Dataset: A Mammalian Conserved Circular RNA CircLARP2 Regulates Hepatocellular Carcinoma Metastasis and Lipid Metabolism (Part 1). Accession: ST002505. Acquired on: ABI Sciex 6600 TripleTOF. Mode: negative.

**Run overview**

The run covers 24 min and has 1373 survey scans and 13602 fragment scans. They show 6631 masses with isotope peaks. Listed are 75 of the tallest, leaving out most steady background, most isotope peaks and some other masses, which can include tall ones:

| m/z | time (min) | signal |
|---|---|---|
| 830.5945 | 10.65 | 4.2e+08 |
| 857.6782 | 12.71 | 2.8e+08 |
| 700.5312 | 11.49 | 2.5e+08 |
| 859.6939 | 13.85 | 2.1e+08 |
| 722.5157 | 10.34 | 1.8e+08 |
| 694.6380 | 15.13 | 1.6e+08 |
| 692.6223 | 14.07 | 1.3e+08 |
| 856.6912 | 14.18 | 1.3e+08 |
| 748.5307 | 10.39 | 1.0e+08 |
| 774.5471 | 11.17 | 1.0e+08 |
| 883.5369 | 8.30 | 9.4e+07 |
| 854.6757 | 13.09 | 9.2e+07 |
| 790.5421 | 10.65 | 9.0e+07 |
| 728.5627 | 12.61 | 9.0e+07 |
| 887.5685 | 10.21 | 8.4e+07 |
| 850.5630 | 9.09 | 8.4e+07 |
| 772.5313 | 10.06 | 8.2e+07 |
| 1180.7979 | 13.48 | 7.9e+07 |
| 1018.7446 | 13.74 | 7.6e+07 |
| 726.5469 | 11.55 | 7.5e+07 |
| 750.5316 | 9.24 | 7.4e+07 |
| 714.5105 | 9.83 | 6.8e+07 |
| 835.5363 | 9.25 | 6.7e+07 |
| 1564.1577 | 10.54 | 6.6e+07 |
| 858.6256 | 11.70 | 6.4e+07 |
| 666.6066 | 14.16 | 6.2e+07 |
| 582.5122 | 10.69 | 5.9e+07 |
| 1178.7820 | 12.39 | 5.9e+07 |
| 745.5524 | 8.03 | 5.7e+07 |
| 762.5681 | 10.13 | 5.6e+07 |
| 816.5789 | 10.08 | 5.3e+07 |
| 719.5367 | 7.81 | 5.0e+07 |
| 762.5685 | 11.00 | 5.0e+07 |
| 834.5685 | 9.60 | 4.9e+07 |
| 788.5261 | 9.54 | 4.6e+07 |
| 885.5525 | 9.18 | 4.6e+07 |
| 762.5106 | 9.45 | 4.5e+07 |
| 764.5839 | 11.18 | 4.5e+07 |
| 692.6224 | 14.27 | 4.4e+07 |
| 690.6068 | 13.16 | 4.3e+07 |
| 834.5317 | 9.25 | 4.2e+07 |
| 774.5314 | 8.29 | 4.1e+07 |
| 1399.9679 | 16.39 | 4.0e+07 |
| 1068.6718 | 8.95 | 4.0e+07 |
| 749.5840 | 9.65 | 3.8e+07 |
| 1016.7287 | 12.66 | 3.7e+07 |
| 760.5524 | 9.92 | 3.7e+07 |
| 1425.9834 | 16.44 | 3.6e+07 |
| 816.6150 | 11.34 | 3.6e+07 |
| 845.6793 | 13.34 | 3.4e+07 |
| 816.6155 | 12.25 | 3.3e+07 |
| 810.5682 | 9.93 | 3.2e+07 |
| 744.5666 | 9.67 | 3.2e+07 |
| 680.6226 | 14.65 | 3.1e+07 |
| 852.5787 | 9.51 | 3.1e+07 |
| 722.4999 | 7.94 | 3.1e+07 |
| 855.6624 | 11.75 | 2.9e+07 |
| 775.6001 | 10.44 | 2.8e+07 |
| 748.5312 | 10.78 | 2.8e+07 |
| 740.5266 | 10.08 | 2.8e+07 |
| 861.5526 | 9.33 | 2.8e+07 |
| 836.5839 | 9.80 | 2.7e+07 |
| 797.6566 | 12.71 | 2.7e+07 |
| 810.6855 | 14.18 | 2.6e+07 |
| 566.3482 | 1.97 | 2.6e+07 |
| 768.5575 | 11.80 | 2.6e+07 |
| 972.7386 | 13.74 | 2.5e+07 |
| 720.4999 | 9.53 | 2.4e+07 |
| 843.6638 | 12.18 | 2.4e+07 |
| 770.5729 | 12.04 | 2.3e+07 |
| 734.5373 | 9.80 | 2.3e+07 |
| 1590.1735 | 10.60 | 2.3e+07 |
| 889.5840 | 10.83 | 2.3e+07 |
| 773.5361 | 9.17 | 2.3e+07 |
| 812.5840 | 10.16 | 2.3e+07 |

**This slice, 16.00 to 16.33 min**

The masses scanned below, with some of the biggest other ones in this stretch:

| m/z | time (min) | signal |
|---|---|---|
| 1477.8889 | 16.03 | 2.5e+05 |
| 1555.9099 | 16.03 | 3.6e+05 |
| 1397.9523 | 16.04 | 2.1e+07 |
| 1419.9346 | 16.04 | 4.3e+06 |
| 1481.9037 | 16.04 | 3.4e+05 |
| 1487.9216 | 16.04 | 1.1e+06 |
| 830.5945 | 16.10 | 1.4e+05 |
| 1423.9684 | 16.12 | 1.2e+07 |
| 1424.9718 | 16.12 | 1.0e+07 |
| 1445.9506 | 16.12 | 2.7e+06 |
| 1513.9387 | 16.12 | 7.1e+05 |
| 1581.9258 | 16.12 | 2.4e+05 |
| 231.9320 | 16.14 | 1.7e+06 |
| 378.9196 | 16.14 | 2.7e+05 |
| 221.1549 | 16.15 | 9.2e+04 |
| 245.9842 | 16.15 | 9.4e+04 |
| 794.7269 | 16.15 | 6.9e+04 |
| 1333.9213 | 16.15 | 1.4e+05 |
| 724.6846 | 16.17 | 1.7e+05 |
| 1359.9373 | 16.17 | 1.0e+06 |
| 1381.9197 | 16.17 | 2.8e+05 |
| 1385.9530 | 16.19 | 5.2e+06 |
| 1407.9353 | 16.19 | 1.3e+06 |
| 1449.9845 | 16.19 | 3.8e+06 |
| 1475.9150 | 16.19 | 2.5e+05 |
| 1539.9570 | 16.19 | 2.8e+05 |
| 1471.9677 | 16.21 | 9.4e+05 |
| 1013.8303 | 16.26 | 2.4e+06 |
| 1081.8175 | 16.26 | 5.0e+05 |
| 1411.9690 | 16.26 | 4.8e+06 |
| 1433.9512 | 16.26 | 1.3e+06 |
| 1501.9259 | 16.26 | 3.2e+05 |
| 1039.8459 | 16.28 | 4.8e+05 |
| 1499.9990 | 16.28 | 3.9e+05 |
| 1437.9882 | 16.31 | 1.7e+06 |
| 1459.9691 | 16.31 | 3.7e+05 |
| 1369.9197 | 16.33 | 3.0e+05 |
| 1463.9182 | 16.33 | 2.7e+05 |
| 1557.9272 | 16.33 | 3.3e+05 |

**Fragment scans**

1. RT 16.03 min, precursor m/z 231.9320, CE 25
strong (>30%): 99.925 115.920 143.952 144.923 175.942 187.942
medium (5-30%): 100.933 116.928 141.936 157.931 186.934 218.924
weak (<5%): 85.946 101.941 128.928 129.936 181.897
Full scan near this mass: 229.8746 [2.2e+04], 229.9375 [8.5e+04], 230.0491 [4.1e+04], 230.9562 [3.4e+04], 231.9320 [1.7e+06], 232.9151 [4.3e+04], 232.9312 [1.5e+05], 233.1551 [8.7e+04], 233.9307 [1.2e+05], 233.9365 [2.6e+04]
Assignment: Likely inorganic or metal-containing ion.

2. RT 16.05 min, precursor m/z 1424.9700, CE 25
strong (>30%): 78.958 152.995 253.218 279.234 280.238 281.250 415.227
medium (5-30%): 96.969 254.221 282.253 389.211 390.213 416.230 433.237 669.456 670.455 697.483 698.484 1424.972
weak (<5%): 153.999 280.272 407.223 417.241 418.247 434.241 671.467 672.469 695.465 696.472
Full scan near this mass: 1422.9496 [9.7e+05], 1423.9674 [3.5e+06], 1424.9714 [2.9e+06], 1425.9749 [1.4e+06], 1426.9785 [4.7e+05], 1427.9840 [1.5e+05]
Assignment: Ion formula probably C79H141O17P2-. The selected precursor is its M+1 isotope peak.

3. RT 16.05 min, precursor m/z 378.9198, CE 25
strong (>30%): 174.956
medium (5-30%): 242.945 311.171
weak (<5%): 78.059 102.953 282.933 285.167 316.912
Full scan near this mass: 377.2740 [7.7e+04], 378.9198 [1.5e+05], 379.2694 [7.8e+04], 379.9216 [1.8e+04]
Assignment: Likely inorganic or metal-containing ion. This scan alone may not settle the call.

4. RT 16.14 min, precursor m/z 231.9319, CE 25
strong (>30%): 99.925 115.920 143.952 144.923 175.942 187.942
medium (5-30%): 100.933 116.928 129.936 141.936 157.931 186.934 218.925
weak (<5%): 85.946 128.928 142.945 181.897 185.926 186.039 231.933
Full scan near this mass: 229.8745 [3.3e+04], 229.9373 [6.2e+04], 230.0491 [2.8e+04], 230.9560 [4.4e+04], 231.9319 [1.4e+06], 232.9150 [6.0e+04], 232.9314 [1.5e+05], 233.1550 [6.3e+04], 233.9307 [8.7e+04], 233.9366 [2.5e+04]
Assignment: Likely inorganic or metal-containing ion.

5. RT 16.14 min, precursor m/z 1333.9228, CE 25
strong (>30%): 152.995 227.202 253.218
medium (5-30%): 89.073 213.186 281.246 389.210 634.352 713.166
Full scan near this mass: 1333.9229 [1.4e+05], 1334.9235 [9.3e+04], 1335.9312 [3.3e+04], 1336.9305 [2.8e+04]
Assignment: A weak lead: CL 63:2, C72H136O17P2, [M-H]-.
Peak assignments: 152.995: C3H6O5P-; 213.186: C13H25O2-; 227.202: C14H27O2-; 253.218: C16H29O2-

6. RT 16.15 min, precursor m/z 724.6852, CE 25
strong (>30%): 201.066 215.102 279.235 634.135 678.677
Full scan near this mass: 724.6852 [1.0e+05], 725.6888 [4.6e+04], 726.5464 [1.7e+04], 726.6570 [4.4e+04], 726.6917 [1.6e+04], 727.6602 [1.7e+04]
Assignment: The ion is C45H90NO5-.

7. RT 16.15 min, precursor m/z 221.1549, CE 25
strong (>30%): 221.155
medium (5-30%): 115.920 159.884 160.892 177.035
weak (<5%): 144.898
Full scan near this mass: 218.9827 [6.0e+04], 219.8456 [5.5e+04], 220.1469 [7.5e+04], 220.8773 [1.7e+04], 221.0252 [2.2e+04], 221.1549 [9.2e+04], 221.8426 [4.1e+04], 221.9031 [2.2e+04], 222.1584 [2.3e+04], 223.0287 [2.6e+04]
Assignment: The ion is C14H21O2-. May be an in-source fragment.

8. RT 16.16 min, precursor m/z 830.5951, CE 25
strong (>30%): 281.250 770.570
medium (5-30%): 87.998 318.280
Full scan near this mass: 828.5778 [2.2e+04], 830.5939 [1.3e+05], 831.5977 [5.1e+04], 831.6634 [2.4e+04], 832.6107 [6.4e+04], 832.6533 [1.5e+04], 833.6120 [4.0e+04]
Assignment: Ion C45H85NO10P-, likely [M+HCOO]- of C44H84NO8P; structure open. Class: Glycerophospholipids.
Peak assignments: 281.250: C18H33O2-

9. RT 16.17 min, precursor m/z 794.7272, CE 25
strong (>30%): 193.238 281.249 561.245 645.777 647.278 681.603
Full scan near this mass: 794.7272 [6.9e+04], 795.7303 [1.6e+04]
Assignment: Ion formula probably C49H96NO6-. Much of the strong signal is not assigned to this ion.

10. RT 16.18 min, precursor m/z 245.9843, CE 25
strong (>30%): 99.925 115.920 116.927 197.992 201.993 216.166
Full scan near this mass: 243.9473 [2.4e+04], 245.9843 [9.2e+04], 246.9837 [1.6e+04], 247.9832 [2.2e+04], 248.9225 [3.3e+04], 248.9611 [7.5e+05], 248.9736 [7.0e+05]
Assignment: Likely inorganic or metal-containing ion.

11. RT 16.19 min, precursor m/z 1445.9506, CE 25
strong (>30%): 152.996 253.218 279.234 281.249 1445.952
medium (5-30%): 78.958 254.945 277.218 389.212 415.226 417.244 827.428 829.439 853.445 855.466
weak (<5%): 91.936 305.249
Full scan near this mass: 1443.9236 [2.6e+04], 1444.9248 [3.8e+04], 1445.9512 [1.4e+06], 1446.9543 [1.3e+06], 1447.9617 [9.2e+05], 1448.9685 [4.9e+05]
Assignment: Ion formula probably C79H140NaO17P2-. Another ion of the same compound would help confirm this.
Peak assignments: 253.218: C16H29O2-; 254.945: C3H6NaO8P2-; 277.218: C18H29O2-; 279.234: C18H31O2-; 281.249: C18H33O2-; 305.249: C20H33O2-; 389.212: C26H29O3-; 417.244: C28H33O3-; 1445.952: precursor

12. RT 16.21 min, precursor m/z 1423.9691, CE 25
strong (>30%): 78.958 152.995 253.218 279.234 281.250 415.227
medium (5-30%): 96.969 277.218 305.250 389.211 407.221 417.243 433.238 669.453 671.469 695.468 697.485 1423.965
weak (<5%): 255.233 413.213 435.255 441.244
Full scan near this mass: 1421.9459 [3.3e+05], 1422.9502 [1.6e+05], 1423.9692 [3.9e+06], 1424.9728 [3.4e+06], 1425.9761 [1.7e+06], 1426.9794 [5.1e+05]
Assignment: Ion formula probably C79H141O17P2-.
Peak assignments: 152.995: C3H6O5P-; 253.218: C16H29O2-; 255.233: C16H31O2-; 277.218: C18H29O2-; 279.234: C18H31O2-; 281.250: C18H33O2-; 305.250: C20H33O2-; 389.211: C19H34O6P-; 407.221: C19H36O7P-; 415.227: C21H36O6P-; 417.243: C21H38O6P-; 433.238: C21H38O7P-; 1423.965: precursor

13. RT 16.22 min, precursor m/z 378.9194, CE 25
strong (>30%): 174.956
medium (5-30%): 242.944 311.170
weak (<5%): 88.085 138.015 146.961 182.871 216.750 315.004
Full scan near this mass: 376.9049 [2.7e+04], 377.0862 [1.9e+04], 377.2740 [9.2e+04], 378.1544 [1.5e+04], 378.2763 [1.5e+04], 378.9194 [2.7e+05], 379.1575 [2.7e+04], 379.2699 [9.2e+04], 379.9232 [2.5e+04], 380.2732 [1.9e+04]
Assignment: Likely inorganic or metal-containing ion.

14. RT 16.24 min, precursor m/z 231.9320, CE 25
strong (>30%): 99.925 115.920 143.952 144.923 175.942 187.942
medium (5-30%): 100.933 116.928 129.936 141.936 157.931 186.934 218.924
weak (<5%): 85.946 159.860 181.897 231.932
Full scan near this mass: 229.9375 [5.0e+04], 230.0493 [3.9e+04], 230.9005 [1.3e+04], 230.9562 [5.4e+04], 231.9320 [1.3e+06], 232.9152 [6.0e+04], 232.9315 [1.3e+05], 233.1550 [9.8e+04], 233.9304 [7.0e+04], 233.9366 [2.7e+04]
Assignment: Likely inorganic or metal-containing ion.

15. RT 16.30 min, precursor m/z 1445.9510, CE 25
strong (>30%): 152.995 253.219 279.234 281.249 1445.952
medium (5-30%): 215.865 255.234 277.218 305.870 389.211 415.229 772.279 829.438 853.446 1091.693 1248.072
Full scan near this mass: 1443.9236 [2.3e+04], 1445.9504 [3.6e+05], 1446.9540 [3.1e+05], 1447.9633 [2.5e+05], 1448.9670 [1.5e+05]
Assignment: Ion formula probably C79H140NaO17P2-. Another ion of the same compound would help confirm this.
Peak assignments: 253.219: C16H29O2-; 255.234: C16H31O2-; 277.218: C18H29O2-; 279.234: C18H31O2-; 281.249: C18H33O2-; 415.229: C28H31O3-; 1445.952: precursor

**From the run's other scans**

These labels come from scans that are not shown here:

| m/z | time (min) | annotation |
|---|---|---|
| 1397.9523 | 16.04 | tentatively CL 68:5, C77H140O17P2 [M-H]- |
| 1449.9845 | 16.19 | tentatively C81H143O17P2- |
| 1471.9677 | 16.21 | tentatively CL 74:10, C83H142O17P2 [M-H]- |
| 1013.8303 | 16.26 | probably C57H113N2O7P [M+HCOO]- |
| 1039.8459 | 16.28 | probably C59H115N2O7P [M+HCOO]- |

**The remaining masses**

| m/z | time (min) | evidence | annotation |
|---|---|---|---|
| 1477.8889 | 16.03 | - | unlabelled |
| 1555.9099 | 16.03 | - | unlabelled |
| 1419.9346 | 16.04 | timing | probably [M+Na-2H]- of the molecule that gives 1397.9523 (tentatively CL 68:5) |
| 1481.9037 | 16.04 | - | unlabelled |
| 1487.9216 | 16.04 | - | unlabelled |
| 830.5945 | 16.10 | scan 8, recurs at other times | probably C44H84NO8P [M+HCOO]- (perhaps background, or a peak's tail) |
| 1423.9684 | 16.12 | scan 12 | tentatively C79H141O17P2- |
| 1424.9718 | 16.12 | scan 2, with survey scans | probably an isotope peak of 1423.9684 |
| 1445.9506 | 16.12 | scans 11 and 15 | tentatively C79H140NaO17P2- |
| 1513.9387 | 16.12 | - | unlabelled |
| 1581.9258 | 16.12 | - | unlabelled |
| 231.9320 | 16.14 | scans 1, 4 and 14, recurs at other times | probably an inorganic or metal-containing ion (perhaps background, or a peak's tail) |
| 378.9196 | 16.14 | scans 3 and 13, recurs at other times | probably an inorganic or metal-containing ion (perhaps background, or a peak's tail) |
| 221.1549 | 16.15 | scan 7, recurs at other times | probably C14H21O2- (perhaps background, or a peak's tail) |
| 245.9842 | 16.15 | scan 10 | probably an inorganic or metal-containing ion |
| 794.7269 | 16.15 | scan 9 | tentatively C49H96NO6- (the spectrum may be mixed) |
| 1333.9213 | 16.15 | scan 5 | tentatively CL 63:2, C72H136O17P2 [M-H]- |
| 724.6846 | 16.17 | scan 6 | probably C45H90NO5- |
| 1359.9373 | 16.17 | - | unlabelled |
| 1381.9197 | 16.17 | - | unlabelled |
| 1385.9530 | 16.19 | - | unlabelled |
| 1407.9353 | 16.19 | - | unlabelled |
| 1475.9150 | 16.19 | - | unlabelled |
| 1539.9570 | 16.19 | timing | probably [M-H+HCOONa]- of the molecule that gives 1471.9677 (tentatively CL 74:10) |
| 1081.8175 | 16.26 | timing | probably [M+HCOO+HCOONa]- of the molecule that gives 1013.8303 (C57H113N2O7P) |
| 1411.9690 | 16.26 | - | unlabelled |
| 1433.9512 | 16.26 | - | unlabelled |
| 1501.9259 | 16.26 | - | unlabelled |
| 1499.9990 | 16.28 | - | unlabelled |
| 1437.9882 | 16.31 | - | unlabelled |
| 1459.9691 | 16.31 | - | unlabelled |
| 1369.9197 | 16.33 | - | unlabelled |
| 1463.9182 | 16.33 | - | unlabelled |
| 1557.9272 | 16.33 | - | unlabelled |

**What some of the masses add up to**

- At 16.04 min, 2 masses probably come from one molecule, tentatively CL 68:5 (C77H140O17P2): 1397.9523 [M-H]- and 1419.9346 [M+Na-2H]-.
- At 16.21 min, 2 masses probably come from one molecule, tentatively CL 74:10 (C83H142O17P2): 1471.9677 [M-H]- and 1539.9570 [M-H+HCOONa]-.
- At 16.26 min, 2 masses probably come from one molecule, C57H113N2O7P: 1013.8303 [M+HCOO]- and 1081.8175 [M+HCOO+HCOONa]-.